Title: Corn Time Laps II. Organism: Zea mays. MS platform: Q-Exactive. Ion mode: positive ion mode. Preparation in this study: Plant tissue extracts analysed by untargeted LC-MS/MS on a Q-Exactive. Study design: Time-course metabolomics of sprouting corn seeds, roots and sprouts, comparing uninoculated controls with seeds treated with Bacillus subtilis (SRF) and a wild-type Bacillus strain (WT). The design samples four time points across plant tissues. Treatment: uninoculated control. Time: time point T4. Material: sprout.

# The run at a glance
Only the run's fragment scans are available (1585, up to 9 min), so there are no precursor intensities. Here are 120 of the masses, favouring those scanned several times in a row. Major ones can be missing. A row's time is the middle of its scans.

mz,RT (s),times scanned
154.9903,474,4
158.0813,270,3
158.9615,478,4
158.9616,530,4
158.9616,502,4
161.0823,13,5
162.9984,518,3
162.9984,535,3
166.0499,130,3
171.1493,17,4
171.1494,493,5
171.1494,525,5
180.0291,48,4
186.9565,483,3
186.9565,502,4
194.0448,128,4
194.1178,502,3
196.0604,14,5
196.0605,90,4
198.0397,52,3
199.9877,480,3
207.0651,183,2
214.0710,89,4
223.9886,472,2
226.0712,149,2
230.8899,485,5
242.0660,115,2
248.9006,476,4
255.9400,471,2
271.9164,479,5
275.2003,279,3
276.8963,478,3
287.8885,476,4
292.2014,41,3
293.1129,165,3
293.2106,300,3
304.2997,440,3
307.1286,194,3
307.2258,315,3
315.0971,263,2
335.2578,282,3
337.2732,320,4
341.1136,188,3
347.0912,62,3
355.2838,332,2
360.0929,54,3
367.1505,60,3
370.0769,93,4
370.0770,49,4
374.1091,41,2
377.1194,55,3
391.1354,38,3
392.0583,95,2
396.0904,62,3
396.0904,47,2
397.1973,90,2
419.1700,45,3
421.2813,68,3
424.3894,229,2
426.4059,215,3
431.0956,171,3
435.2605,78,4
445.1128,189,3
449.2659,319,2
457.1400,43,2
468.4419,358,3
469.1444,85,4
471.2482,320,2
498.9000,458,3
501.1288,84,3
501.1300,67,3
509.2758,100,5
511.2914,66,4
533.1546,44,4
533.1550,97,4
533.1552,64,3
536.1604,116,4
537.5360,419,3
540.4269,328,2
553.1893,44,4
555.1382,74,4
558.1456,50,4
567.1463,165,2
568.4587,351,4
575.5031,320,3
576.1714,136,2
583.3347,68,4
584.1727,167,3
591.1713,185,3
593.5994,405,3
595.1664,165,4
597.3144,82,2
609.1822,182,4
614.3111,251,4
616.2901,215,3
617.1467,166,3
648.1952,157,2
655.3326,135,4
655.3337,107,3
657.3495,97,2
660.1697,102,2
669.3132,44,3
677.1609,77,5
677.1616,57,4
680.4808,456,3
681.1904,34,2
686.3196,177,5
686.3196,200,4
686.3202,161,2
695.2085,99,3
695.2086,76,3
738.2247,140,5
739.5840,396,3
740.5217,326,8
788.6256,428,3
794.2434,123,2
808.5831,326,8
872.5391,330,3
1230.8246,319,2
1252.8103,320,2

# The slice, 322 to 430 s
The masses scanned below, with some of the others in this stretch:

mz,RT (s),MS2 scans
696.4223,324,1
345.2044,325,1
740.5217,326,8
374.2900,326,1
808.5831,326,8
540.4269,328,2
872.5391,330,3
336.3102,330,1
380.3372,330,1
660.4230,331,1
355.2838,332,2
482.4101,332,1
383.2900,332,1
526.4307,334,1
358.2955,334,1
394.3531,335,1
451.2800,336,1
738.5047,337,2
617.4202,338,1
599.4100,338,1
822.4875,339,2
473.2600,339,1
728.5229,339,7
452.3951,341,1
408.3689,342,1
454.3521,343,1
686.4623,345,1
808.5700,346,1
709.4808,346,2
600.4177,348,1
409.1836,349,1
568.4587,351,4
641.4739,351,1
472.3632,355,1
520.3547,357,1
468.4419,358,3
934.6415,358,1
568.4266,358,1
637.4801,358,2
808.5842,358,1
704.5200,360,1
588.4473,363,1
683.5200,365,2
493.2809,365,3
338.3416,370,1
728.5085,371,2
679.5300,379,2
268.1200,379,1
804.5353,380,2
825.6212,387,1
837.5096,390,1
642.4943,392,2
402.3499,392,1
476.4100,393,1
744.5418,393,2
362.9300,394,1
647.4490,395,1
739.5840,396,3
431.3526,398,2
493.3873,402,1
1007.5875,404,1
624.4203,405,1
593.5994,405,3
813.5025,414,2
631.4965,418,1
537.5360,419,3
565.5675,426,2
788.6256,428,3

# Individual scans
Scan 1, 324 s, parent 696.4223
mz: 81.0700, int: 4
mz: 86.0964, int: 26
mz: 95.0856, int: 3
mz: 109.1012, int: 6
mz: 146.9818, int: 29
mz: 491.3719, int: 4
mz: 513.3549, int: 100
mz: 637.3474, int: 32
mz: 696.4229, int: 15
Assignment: Tentative composition C35H64NNaO9P+.
Annotated peaks:
  696.4229 C35H64NNaO9P+ precursor
  637.3474 C32H55NaO9P+
  146.9818 C2H5NaO4P+
  109.1012 C8H13+
  86.0964 C5H12N+

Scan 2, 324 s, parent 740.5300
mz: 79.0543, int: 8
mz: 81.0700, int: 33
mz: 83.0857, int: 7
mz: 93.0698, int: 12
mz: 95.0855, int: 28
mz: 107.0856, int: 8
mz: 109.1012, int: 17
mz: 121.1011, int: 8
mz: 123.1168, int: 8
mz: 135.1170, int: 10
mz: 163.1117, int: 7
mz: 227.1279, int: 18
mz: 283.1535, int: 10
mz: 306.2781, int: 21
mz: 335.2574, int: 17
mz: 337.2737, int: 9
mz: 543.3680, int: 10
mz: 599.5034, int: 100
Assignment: Tentative formulas, best first: C41H74NO10+, score 0.71. If C41H74NO10+: assigned product ions: 599.5034 C39H67O4+, 337.2737 C21H37O3+, 335.2574 C21H35O3+, 306.2781 C20H36NO+, 283.1535 C15H23O5+, 227.1279 C12H19O4+, 163.1117 C11H15O+, 135.1170 C10H15+, 123.1168 C9H15+, 121.1011 C9H13+, 109.1012 C8H13+, 107.0856 C8H11+, 95.0855 C7H11+, 93.0698 C7H9+, 83.0857 C6H11+, 81.0700 C6H9+, 79.0543 C6H7+. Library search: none.

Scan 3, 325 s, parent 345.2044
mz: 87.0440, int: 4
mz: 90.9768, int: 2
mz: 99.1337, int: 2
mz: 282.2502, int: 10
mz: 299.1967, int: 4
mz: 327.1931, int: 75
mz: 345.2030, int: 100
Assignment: Mass differences fit H2O to 327.1931. No confident formula. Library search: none.

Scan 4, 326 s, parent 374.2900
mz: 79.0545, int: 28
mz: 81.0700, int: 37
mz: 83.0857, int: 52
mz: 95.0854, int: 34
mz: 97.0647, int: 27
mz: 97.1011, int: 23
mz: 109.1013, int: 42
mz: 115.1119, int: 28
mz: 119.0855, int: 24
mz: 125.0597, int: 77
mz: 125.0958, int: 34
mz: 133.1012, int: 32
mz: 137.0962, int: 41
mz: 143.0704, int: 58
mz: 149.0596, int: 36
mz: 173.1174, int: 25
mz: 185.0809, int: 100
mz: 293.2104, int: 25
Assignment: Tentative composition C20H40NO5+.
Annotated peaks:
  293.2104 C18H29O3+
  185.0809 C9H13O4+
  173.1174 C9H17O3+
  149.0596 C9H9O2+
  143.0704 C7H11O3+
  137.0962 C9H13O+
  133.1012 C10H13+
  125.0958 C8H13O+
  125.0597 C7H9O2+
  119.0855 C9H11+
  115.1119 C7H15O+
  109.1013 C8H13+
  97.1011 C7H13+
  97.0647 C6H9O+
  95.0854 C7H11+
  83.0857 C6H11+
  81.0700 C6H9+
  79.0545 C6H7+
Possible structures for C20H36O5 [M+NH4]+ (probability):
  13,14-dihydro Prostaglandin E1, CCCCCC(O)CCC1C(O)CC(=O)C1CCCCCCC(=O)O 0.07
  CCCCCC(O)CCC1C(O)CC(O)C1CCCCC=CC(=O)O 0.04
  not listed 0.89

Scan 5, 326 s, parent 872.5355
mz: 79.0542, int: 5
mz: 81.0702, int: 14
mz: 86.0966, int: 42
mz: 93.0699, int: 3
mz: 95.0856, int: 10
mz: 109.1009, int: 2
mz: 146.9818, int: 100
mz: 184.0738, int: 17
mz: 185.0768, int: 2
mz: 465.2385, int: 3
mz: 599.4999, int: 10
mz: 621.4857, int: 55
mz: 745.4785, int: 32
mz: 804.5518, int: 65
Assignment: Small ions: 95.0856 C7H11+, 86.0966 C5H12N+, 81.0702 C6H9+. No confident formula. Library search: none.

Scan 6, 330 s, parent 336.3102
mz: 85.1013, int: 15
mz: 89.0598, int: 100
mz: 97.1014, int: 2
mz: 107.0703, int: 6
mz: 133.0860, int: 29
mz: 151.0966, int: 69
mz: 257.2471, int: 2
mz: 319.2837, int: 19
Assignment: [M+NH4]+ of C18H38O4; probably Triethylene Glycol Monododecyl Ether, CCCCCCCCCCCCOCCOCCOCCO or a near isomer.
Annotated peaks:
  319.2837 C18H39O4+
  151.0966 C6H15O4+
  107.0703 C4H11O3+
  85.1013 C6H13+

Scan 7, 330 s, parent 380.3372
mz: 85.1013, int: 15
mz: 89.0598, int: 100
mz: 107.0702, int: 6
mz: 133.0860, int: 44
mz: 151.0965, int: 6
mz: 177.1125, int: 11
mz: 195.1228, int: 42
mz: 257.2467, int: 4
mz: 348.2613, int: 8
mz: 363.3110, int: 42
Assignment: [M+NH4]+ of C20H42O5; probably 3,6,9,12-Tetraoxatetracosan-1-ol, CCCCCCCCCCCCOCCOCCOCCOCCO or a near isomer.
Annotated peaks:
  363.3110 C20H43O5+
  195.1228 C8H19O5+
  151.0965 C6H15O4+
  107.0702 C4H11O3+
  85.1013 C6H13+

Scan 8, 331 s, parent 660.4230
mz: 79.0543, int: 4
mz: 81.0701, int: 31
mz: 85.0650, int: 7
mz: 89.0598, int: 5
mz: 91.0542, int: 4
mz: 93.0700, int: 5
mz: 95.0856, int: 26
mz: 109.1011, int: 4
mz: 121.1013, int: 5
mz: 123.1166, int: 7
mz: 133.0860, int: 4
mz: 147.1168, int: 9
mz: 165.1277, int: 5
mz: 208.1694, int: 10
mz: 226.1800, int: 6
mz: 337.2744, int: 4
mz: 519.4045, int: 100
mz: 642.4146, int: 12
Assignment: Tentative composition C34H63NO9P+.
Annotated peaks:
  642.4146 C34H61NO8P+
  519.4045 C32H55O5+
  226.1800 C13H24NO2+
  208.1694 C13H22NO+
  165.1277 C11H17O+
  147.1168 C11H15+
  123.1166 C9H15+
  121.1013 C9H13+
  109.1011 C8H13+
  95.0856 C7H11+
  93.0700 C7H9+
  85.0650 C5H9O+
  81.0701 C6H9+
  79.0543 C6H7+

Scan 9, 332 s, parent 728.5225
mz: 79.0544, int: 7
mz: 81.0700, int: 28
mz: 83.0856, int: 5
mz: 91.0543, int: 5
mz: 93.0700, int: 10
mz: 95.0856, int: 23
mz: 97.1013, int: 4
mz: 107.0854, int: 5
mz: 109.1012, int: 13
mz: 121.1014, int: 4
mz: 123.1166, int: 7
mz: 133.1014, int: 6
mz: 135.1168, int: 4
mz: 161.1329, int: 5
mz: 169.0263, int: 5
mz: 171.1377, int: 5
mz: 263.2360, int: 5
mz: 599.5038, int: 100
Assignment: [M+NH4]+ of C40H71O8P; probably CCCCCC=CCC=CCCCCCCCC(=O)OCC(COP(=O)(O)OC)OC(=O)CCCCCCCC=CCC=CCCCCC or a near isomer. Class: Glycerophospholipids.
Annotated peaks:
  599.5038 C39H67O4+
  263.2360 C18H31O+
  171.1377 C10H19O2+
  169.0263 C4H10O5P+
  161.1329 C12H17+
  133.1014 C10H13+
  123.1166 C9H15+
  121.1014 C9H13+
  109.1012 C8H13+
  107.0854 C8H11+
  95.0856 C7H11+
  93.0700 C7H9+
  91.0543 C7H7+
  83.0856 C6H11+
  81.0700 C6H9+
  79.0544 C6H7+

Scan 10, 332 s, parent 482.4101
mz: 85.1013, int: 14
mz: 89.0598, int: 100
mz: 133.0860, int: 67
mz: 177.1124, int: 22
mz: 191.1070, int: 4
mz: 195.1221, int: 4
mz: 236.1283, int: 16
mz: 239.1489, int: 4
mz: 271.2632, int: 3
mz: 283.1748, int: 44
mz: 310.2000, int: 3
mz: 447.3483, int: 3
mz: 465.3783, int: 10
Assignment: Small ions: 133.0860 C6H13O3+, 89.0598 C4H9O2+, 85.1013 C6H13+. Often a marker: 133.0860 (polyethylene glycol unit), 89.0598 (polyethylene glycol unit); isomers are possible. No confident formula. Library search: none.

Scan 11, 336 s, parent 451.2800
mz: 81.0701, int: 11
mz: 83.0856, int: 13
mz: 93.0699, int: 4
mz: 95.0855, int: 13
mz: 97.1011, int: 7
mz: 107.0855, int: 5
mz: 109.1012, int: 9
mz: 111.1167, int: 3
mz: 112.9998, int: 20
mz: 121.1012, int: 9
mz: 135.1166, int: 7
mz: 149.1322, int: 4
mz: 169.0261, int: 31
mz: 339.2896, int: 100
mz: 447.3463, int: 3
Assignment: [M+H]+ of C22H43O7P; a weak lead is CCCCCCCCC=CCCCCCCCC(=O)OCC(O)COP(=O)(O)OC or something close to it. Class: Glycerophospholipids.
Annotated peaks:
  339.2896 C21H39O3+
  169.0261 C4H10O5P+
  135.1166 C10H15+
  121.1012 C9H13+
  112.9998 CH6O4P+
  109.1012 C8H13+
  107.0855 C8H11+
  97.1011 C7H13+
  95.0855 C7H11+
  93.0699 C7H9+
  83.0856 C6H11+
  81.0701 C6H9+

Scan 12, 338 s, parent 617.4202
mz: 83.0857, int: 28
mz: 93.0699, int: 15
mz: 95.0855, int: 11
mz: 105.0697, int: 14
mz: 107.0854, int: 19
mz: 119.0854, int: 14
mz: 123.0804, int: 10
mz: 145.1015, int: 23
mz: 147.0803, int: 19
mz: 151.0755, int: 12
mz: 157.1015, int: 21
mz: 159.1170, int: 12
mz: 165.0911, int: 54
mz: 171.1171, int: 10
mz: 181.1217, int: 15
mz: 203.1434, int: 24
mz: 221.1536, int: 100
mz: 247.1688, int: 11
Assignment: Ion C40H57O5+, likely [M+H]+ of C40H56O5; structure open.
Annotated peaks:
  247.1688 C16H23O2+
  221.1536 C14H21O2+
  203.1434 C14H19O+
  181.1217 C11H17O2+
  171.1171 C13H15+
  165.0911 C10H13O2+
  159.1170 C12H15+
  157.1015 C12H13+
  151.0755 C9H11O2+
  147.0803 C10H11O+
  145.1015 C11H13+
  123.0804 C8H11O+
  119.0854 C9H11+
  107.0854 C8H11+
  105.0697 C8H9+
  95.0855 C7H11+
  93.0699 C7H9+
  83.0857 C6H11+

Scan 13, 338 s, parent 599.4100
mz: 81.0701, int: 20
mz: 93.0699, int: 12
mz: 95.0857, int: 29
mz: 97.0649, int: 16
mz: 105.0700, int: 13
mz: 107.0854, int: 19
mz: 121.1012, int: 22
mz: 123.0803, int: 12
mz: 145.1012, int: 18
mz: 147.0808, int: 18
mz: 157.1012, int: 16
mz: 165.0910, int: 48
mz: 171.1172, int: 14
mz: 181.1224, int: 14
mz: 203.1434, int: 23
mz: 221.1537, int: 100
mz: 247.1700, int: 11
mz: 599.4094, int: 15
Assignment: Appears at about the same time as scan 12, and the two masses fit one molecule, C40H56O5, as [M+H]+ there and [M+H-H2O]+ here. That would make the ion C40H55O4+.
Annotated peaks:
  599.4094 C40H55O4+ precursor
  247.1700 C16H23O2+
  221.1537 C14H21O2+
  203.1434 C14H19O+
  181.1224 C11H17O2+
  171.1172 C13H15+
  165.0910 C10H13O2+
  157.1012 C12H13+
  147.0808 C10H11O+
  145.1012 C11H13+
  123.0803 C8H11O+
  121.1012 C9H13+
  107.0854 C8H11+
  105.0700 C8H9+
  97.0649 C6H9O+
  95.0857 C7H11+
  93.0699 C7H9+
  81.0701 C6H9+

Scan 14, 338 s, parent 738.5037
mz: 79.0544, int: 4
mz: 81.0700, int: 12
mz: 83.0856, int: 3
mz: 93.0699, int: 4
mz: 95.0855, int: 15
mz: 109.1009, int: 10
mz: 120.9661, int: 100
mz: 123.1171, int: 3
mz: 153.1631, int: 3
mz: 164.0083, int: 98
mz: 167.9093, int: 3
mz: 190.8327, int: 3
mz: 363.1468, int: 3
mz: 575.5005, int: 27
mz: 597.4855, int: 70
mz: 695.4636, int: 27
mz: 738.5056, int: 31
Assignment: The ion is C39H74NNaO8P+. Class: Glycerophospholipids.
Annotated peaks:
  738.5056 C39H74NNaO8P+ precursor
  695.4636 C37H69NaO8P+
  597.4855 C37H66NaO4+
  575.5005 C35H68NaO4+
  164.0083 C2H8NNaO4P+
  109.1009 C8H13+
  95.0855 C7H11+
  81.0700 C6H9+

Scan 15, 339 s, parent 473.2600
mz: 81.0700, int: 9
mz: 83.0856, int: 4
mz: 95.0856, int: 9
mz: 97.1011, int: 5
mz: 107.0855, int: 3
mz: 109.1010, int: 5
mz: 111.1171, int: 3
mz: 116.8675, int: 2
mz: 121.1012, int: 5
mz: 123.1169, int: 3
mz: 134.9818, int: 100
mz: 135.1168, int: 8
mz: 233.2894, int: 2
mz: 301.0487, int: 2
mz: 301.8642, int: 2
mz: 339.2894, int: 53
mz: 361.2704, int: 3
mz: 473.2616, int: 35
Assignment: Small ions: 135.1168 C10H15+, 121.1012 C9H13+, 109.1010 C8H13+, 97.1011 C7H13+, 95.0856 C7H11+, 81.0700 C6H9+. No confident formula. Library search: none.

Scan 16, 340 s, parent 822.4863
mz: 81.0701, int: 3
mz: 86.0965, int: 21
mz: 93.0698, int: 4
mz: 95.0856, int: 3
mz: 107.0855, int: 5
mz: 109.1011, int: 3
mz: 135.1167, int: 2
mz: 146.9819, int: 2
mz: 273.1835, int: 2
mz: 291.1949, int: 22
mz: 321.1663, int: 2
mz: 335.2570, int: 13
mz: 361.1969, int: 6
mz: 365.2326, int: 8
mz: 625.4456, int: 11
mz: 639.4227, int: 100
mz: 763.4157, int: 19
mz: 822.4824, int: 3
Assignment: A weak lead: PC 34:5;O3, C42H74NO11P, [M+Na]+.
Annotated peaks:
  822.4824 C42H74NNaO11P+ precursor
  763.4157 C39H65NaO11P+
  365.2326 C21H33O5+
  361.1969 C28H25+
  291.1949 C18H27O3+
  107.0855 C8H11+
  86.0965 C5H12N+

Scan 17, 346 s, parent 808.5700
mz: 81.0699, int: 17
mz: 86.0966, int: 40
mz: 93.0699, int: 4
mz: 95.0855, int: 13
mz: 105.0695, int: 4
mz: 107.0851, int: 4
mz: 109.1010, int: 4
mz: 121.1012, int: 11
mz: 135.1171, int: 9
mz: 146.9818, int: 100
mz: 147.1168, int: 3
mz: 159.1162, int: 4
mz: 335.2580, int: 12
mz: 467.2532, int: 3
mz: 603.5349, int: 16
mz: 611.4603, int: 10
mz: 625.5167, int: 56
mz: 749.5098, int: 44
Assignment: Small ions: 135.1171 C10H15+, 121.1012 C9H13+, 95.0855 C7H11+, 86.0966 C5H12N+, 81.0699 C6H9+. Often a marker: 86.0966 (leucine or isoleucine immonium); isomers are possible. No confident formula. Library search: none.

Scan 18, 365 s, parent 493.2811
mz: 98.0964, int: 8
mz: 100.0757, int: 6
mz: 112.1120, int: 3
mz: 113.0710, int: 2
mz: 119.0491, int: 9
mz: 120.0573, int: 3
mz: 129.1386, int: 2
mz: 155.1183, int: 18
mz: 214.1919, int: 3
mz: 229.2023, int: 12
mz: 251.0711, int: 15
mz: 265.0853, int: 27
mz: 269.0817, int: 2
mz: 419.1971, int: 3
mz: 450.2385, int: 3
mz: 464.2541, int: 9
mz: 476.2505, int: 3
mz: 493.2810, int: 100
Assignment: [M+H]+ of C28H36N4O4; a weak lead is O=C1C2c3cc(ccc3OC2c2ccc(O)cc2)C2CC(O)=NCCCN1CCCCNCCCN2 or something close to it. Class: 2-arylbenzofuran flavonoids.
Annotated peaks:
  493.2810 C28H37N4O4+ precursor
  464.2541 C27H34N3O4+
  450.2385 C26H32N3O4+
  419.1971 C25H27N2O4+
  265.0853 C17H13O3+
  251.0711 C16H11O3+
  229.2023 C11H25N4O+
  214.1919 C11H24N3O+
  155.1183 C8H15N2O+
  129.1386 C7H17N2+
  120.0573 C8H8O+•
  119.0491 C8H7O+
  113.0710 C5H9N2O+
  112.1120 C7H14N+
  100.0757 C5H10NO+
  98.0964 C6H12N+
Possible structures for C28H36N4O4 [M+H]+ (probability):
  O=C1C2c3cc(ccc3OC2c2ccc(O)cc2)C2CC(O)=NCCCN1CCCCNCCCN2 0.35
  O=C1CC2NCCCNCCCCN(CCCN1)C(=O)C=Cc1ccc(O)c(c1)Oc1ccc2cc1 0.12
  O=C1CC2NCCCNCCCCN(CCCN1)C(=O)C1c3c(cccc32)OC1c1ccc(O)cc1 0.11
  O=C1CC2NCCCCNCCCN(CCCN1)C(=O)C1c3cc2ccc3OC1c1ccc(O)cc1 0.06
  not listed 0.36

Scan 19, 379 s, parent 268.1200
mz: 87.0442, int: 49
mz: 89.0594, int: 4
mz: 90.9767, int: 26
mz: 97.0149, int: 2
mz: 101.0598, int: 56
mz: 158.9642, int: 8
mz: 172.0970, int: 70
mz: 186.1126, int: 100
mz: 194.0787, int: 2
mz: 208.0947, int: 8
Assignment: Small ions: 172.0970 C8H14NO3+, 101.0598 C5H9O2+, 87.0442 C4H7O2+. No confident formula. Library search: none.

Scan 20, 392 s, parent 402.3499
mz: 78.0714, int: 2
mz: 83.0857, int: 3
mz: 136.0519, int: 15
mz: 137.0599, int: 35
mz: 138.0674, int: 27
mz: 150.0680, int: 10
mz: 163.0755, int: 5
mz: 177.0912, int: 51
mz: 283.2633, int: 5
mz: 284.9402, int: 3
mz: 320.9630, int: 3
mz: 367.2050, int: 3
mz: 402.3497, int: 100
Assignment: Small ions: 83.0857 C6H11+. Tentative formulas, best first: C23H49NO2P+, score 0.18. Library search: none.

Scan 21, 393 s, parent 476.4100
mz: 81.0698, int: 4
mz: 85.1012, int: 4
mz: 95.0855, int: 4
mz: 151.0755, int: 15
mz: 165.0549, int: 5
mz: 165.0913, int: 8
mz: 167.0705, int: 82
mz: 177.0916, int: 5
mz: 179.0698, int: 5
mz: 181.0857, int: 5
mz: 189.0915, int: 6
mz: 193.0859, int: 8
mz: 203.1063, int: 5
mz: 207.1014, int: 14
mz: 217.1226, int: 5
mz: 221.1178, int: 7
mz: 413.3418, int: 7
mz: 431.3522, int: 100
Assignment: Tentative composition C30H54NO3+. This spectrum alone may not be enough to confirm it.
Annotated peaks:
  431.3522 C28H47O3+
  413.3418 C28H45O2+
  221.1178 C13H17O3+
  217.1226 C14H17O2+
  207.1014 C12H15O3+
  203.1063 C13H15O2+
  193.0859 C11H13O3+
  189.0915 C12H13O2+
  181.0857 C10H13O3+
  179.0698 C10H11O3+
  177.0916 C11H13O2+
  167.0705 C9H11O3+
  165.0913 C10H13O2+
  165.0549 C9H9O3+
  151.0755 C9H11O2+
  95.0855 C7H11+
  85.1012 C6H13+
  81.0698 C6H9+

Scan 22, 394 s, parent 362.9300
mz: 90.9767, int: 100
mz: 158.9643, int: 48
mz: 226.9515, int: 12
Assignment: Reads as salt cluster ion.

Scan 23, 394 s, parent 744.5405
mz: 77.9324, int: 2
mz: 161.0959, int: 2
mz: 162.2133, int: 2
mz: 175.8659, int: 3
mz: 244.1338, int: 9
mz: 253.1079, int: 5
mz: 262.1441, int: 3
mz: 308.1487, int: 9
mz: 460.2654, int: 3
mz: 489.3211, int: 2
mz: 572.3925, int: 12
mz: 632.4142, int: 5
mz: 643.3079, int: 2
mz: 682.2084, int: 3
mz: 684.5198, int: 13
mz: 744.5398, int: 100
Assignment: Mass differences fit C2H4O2 to 684.5198. Tentative formulas, best first: C44H74NO8+, score 0.83; C37H79NO11P+, score 0.11. If right, neutral C44H73NO8, [M+H]+. If C44H74NO8+: fragments: 684.5198 C42H70NO6+, 632.4142 C36H58NO8+, 572.3925 C34H54NO6+, 489.3211 C29H45O6+, 308.1487 C16H22NO5+, 262.1441 C15H20NO3+, 253.1079 C13H17O5+, 244.1338 C15H18NO2+, 161.0959 C11H13O+. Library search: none.

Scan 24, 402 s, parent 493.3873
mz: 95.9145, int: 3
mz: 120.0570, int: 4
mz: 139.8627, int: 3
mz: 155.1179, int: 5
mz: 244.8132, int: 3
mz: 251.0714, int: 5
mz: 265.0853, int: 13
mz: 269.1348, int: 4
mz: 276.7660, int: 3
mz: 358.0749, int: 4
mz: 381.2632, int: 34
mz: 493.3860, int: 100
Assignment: Tentative composition C28H54NaO5+. This scan alone may not settle the call.

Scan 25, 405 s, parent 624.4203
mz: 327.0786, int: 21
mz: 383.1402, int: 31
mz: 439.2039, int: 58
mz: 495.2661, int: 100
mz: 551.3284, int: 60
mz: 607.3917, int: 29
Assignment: Tentative composition C38H59NO4P+.
Annotated peaks:
  607.3917 C38H56O4P+
  551.3284 C34H48O4P+
  495.2661 C30H40O4P+
  439.2039 C26H32O4P+
  383.1402 C22H24O4P+
  327.0786 C18H16O4P+
Possible structures for C38H55O4P [M+NH4]+ (probability):
  CC(C)(C)c1ccc(OP(=O)(Oc2ccc(C(C)(C)C)cc2C(C)(C)C)Oc2ccc(C(C)(C)C)cc2C(C)(C)C)cc1 (in silico) 0.15
  not listed 0.85

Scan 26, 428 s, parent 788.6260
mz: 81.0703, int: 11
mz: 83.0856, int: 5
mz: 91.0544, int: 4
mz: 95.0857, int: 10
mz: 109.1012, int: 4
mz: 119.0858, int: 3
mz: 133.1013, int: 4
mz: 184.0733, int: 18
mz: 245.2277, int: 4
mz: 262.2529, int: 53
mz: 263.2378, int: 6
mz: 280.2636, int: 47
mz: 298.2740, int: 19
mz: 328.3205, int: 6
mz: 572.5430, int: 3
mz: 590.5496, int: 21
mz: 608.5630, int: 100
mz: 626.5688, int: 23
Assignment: A weak lead: HexCer 38:1;O4, C44H85NO10, [M+H]+.
Annotated peaks:
  608.5630 C38H74NO4+
  590.5496 C38H72NO3+
  328.3205 C20H42NO2+
  298.2740 C18H36NO2+
  280.2636 C18H34NO+
  263.2378 C18H31O+
  262.2529 C18H32N+
  133.1013 C10H13+
  95.0857 C7H11+
  83.0856 C6H11+
  81.0703 C6H9+

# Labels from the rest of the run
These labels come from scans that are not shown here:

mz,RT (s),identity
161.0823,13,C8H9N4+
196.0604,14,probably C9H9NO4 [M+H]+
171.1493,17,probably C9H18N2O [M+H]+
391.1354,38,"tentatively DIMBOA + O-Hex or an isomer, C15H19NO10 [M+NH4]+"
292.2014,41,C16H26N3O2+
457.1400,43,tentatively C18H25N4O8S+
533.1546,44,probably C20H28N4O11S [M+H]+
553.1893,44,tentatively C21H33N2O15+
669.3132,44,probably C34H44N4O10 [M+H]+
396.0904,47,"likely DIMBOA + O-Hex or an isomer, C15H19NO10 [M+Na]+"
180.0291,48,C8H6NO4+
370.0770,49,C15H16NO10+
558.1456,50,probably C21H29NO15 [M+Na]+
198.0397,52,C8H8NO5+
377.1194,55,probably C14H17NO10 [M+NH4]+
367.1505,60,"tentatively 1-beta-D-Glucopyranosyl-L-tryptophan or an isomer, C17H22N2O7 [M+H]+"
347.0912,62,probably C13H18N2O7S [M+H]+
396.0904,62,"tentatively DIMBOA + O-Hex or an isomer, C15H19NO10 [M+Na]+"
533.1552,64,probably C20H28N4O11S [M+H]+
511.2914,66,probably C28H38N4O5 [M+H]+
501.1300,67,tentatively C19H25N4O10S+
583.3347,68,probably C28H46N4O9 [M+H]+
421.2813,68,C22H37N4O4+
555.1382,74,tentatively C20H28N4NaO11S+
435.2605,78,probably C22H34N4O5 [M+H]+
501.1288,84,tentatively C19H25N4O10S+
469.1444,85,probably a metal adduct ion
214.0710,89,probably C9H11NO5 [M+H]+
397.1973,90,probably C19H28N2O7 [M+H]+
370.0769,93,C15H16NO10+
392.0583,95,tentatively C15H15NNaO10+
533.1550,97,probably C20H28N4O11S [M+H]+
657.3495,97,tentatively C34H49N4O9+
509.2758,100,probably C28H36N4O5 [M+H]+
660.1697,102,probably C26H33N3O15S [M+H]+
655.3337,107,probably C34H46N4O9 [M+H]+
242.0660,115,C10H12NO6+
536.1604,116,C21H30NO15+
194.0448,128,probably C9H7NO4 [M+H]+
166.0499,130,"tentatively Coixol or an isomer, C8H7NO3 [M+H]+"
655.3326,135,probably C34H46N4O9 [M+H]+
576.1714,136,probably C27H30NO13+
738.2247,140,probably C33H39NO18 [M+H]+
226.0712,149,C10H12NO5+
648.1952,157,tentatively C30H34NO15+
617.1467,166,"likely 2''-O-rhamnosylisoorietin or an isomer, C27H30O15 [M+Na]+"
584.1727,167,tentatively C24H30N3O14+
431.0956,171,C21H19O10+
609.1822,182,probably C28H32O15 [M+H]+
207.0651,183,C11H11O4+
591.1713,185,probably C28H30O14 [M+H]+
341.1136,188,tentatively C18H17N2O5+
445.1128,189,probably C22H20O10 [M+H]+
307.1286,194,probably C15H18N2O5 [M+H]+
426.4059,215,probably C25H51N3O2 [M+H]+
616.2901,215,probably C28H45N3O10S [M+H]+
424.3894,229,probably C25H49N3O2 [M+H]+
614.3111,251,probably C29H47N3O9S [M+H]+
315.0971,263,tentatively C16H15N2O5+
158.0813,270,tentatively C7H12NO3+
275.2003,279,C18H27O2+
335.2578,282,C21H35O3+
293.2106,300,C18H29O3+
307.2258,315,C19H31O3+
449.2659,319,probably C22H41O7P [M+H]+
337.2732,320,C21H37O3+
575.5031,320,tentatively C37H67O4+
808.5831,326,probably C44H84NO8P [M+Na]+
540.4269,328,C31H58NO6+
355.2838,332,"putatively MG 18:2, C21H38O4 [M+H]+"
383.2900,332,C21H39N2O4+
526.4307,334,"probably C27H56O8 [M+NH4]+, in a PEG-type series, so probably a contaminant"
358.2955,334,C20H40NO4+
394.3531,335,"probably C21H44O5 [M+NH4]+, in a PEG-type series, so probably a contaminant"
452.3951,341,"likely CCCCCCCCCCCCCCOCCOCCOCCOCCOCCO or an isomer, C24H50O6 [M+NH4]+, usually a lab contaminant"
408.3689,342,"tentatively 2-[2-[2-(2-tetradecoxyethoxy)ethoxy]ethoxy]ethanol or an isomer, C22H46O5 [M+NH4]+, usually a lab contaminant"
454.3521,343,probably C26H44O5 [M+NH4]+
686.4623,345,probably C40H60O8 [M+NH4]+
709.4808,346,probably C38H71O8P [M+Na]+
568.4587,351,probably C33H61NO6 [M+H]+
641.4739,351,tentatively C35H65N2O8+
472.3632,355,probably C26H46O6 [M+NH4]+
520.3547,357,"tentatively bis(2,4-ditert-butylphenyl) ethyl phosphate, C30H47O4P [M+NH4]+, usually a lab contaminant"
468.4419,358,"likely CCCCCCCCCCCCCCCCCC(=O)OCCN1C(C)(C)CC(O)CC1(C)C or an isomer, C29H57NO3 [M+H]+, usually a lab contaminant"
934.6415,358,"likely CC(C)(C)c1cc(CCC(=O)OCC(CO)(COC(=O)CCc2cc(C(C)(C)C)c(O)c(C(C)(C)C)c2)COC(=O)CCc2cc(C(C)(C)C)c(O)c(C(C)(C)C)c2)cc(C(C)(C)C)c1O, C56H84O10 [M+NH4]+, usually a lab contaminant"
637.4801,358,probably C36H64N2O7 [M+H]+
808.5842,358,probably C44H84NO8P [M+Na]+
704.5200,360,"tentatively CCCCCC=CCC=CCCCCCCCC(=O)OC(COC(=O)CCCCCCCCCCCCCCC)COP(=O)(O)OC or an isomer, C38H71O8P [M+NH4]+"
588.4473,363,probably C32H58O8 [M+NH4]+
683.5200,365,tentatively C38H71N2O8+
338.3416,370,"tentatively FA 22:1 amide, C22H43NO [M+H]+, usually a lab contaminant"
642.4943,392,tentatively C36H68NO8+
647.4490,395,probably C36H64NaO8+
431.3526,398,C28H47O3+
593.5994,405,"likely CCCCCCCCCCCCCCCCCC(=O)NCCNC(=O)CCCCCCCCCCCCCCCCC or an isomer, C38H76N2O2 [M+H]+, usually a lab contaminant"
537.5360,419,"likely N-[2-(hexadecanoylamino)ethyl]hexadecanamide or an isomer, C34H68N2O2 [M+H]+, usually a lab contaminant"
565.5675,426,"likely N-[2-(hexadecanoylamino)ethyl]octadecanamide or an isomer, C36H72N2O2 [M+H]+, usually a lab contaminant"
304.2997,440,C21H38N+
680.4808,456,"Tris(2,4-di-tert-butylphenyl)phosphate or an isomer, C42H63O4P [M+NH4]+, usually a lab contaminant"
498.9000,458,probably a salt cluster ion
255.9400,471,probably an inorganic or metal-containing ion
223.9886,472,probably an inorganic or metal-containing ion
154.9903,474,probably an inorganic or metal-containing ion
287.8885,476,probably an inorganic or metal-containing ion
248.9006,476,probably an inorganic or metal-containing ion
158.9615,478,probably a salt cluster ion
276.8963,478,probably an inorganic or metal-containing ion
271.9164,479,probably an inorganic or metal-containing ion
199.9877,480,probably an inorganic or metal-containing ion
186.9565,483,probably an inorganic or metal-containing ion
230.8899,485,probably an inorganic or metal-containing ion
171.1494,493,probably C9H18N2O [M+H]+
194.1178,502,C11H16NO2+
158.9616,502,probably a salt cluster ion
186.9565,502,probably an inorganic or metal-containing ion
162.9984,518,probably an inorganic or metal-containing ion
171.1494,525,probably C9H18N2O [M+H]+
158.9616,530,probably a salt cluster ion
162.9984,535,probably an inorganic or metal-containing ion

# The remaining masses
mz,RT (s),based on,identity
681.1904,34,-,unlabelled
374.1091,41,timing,probably [M+H]+ of the molecule that gives 391.1354 (tentatively DIMBOA + O-Hex or an isomer)
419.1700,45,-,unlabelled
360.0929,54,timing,probably [M+H]+ of the molecule that gives 377.1194 (C14H17NO10)
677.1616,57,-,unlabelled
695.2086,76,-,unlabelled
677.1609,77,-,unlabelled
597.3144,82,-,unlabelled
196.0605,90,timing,probably [M+H-H2O]+ of the molecule that gives 214.0710 (C9H11NO5)
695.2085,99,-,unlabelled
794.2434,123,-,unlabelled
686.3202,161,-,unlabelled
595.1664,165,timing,probably [M+H]+ of the molecule that gives 617.1467 (likely 2''-O-rhamnosylisoorietin or an isomer)
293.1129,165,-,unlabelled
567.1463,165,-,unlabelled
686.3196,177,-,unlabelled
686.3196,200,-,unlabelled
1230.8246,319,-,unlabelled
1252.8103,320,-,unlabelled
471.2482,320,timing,probably [M+Na]+ of the molecule that gives 449.2659 (C22H41O7P)
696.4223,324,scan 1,tentatively C35H64NNaO9P+
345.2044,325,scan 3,unlabelled
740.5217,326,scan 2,unlabelled
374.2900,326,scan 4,tentatively C20H40NO5+
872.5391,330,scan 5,unlabelled
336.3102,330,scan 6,"likely Triethylene Glycol Monododecyl Ether or an isomer, C18H38O4 [M+NH4]+, usually a lab contaminant"
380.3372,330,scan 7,"likely 3,6,9,12-Tetraoxatetracosan-1-ol or an isomer, C20H42O5 [M+NH4]+, usually a lab contaminant"
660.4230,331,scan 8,tentatively C34H63NO9P+
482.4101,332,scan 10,unlabelled
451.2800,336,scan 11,"tentatively CCCCCCCCC=CCCCCCCCC(=O)OCC(O)COP(=O)(O)OC or an isomer, C22H43O7P [M+H]+"
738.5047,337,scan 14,C39H74NNaO8P+
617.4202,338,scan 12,probably C40H56O5 [M+H]+
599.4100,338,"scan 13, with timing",probably [M+H-H2O]+ of the molecule that gives 617.4202 (C40H56O5)
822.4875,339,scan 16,"tentatively PC 34:5;O3, C42H74NO11P [M+Na]+"
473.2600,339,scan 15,unlabelled
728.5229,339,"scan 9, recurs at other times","likely CCCCCC=CCC=CCCCCCCCC(=O)OCC(COP(=O)(O)OC)OC(=O)CCCCCCCC=CCC=CCCCCC or an isomer, C40H71O8P [M+NH4]+ (perhaps background, or a peak's tail)"
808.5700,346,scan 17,unlabelled
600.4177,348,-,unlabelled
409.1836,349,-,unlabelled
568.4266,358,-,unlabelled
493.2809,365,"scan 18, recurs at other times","tentatively O=C1C2c3cc(ccc3OC2c2ccc(O)cc2)C2CC(O)=NCCCN1CCCCNCCCN2 or an isomer, C28H36N4O4 [M+H]+ (perhaps background, or a peak's tail)"
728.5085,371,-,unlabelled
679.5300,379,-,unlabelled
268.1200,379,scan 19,unlabelled
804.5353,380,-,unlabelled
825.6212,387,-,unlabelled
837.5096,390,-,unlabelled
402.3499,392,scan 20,unlabelled
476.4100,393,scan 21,tentatively C30H54NO3+
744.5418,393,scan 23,unlabelled
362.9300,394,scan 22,probably a salt cluster ion
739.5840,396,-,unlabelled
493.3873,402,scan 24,tentatively C28H54NaO5+
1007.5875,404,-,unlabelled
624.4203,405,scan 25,tentatively C38H59NO4P+
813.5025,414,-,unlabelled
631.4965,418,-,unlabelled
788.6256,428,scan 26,"tentatively HexCer 38:1;O4, C44H85NO10 [M+H]+"

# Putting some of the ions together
- At 38 s, 2 masses probably come from one molecule, tentatively DIMBOA + O-Hex or an isomer (C15H19NO10): 391.1354 [M+NH4]+ and 374.1091 [M+H]+.
- At 55 s, 2 masses probably come from one molecule, C14H17NO10: 377.1194 [M+NH4]+ and 360.0929 [M+H]+.
- At 89 s, 2 masses probably come from one molecule, C9H11NO5: 214.0710 [M+H]+ and 196.0605 [M+H-H2O]+.
- At 166 s, 2 masses probably come from one molecule, likely 2''-O-rhamnosylisoorietin or an isomer (C27H30O15): 617.1467 [M+Na]+ and 595.1664 [M+H]+.
- At 319 s, 2 masses probably come from one molecule, C22H41O7P: 449.2659 [M+H]+ and 471.2482 [M+Na]+.
- At 338 s, 2 masses probably come from one molecule, C40H56O5: 617.4202 [M+H]+ and 599.4100 [M+H-H2O]+.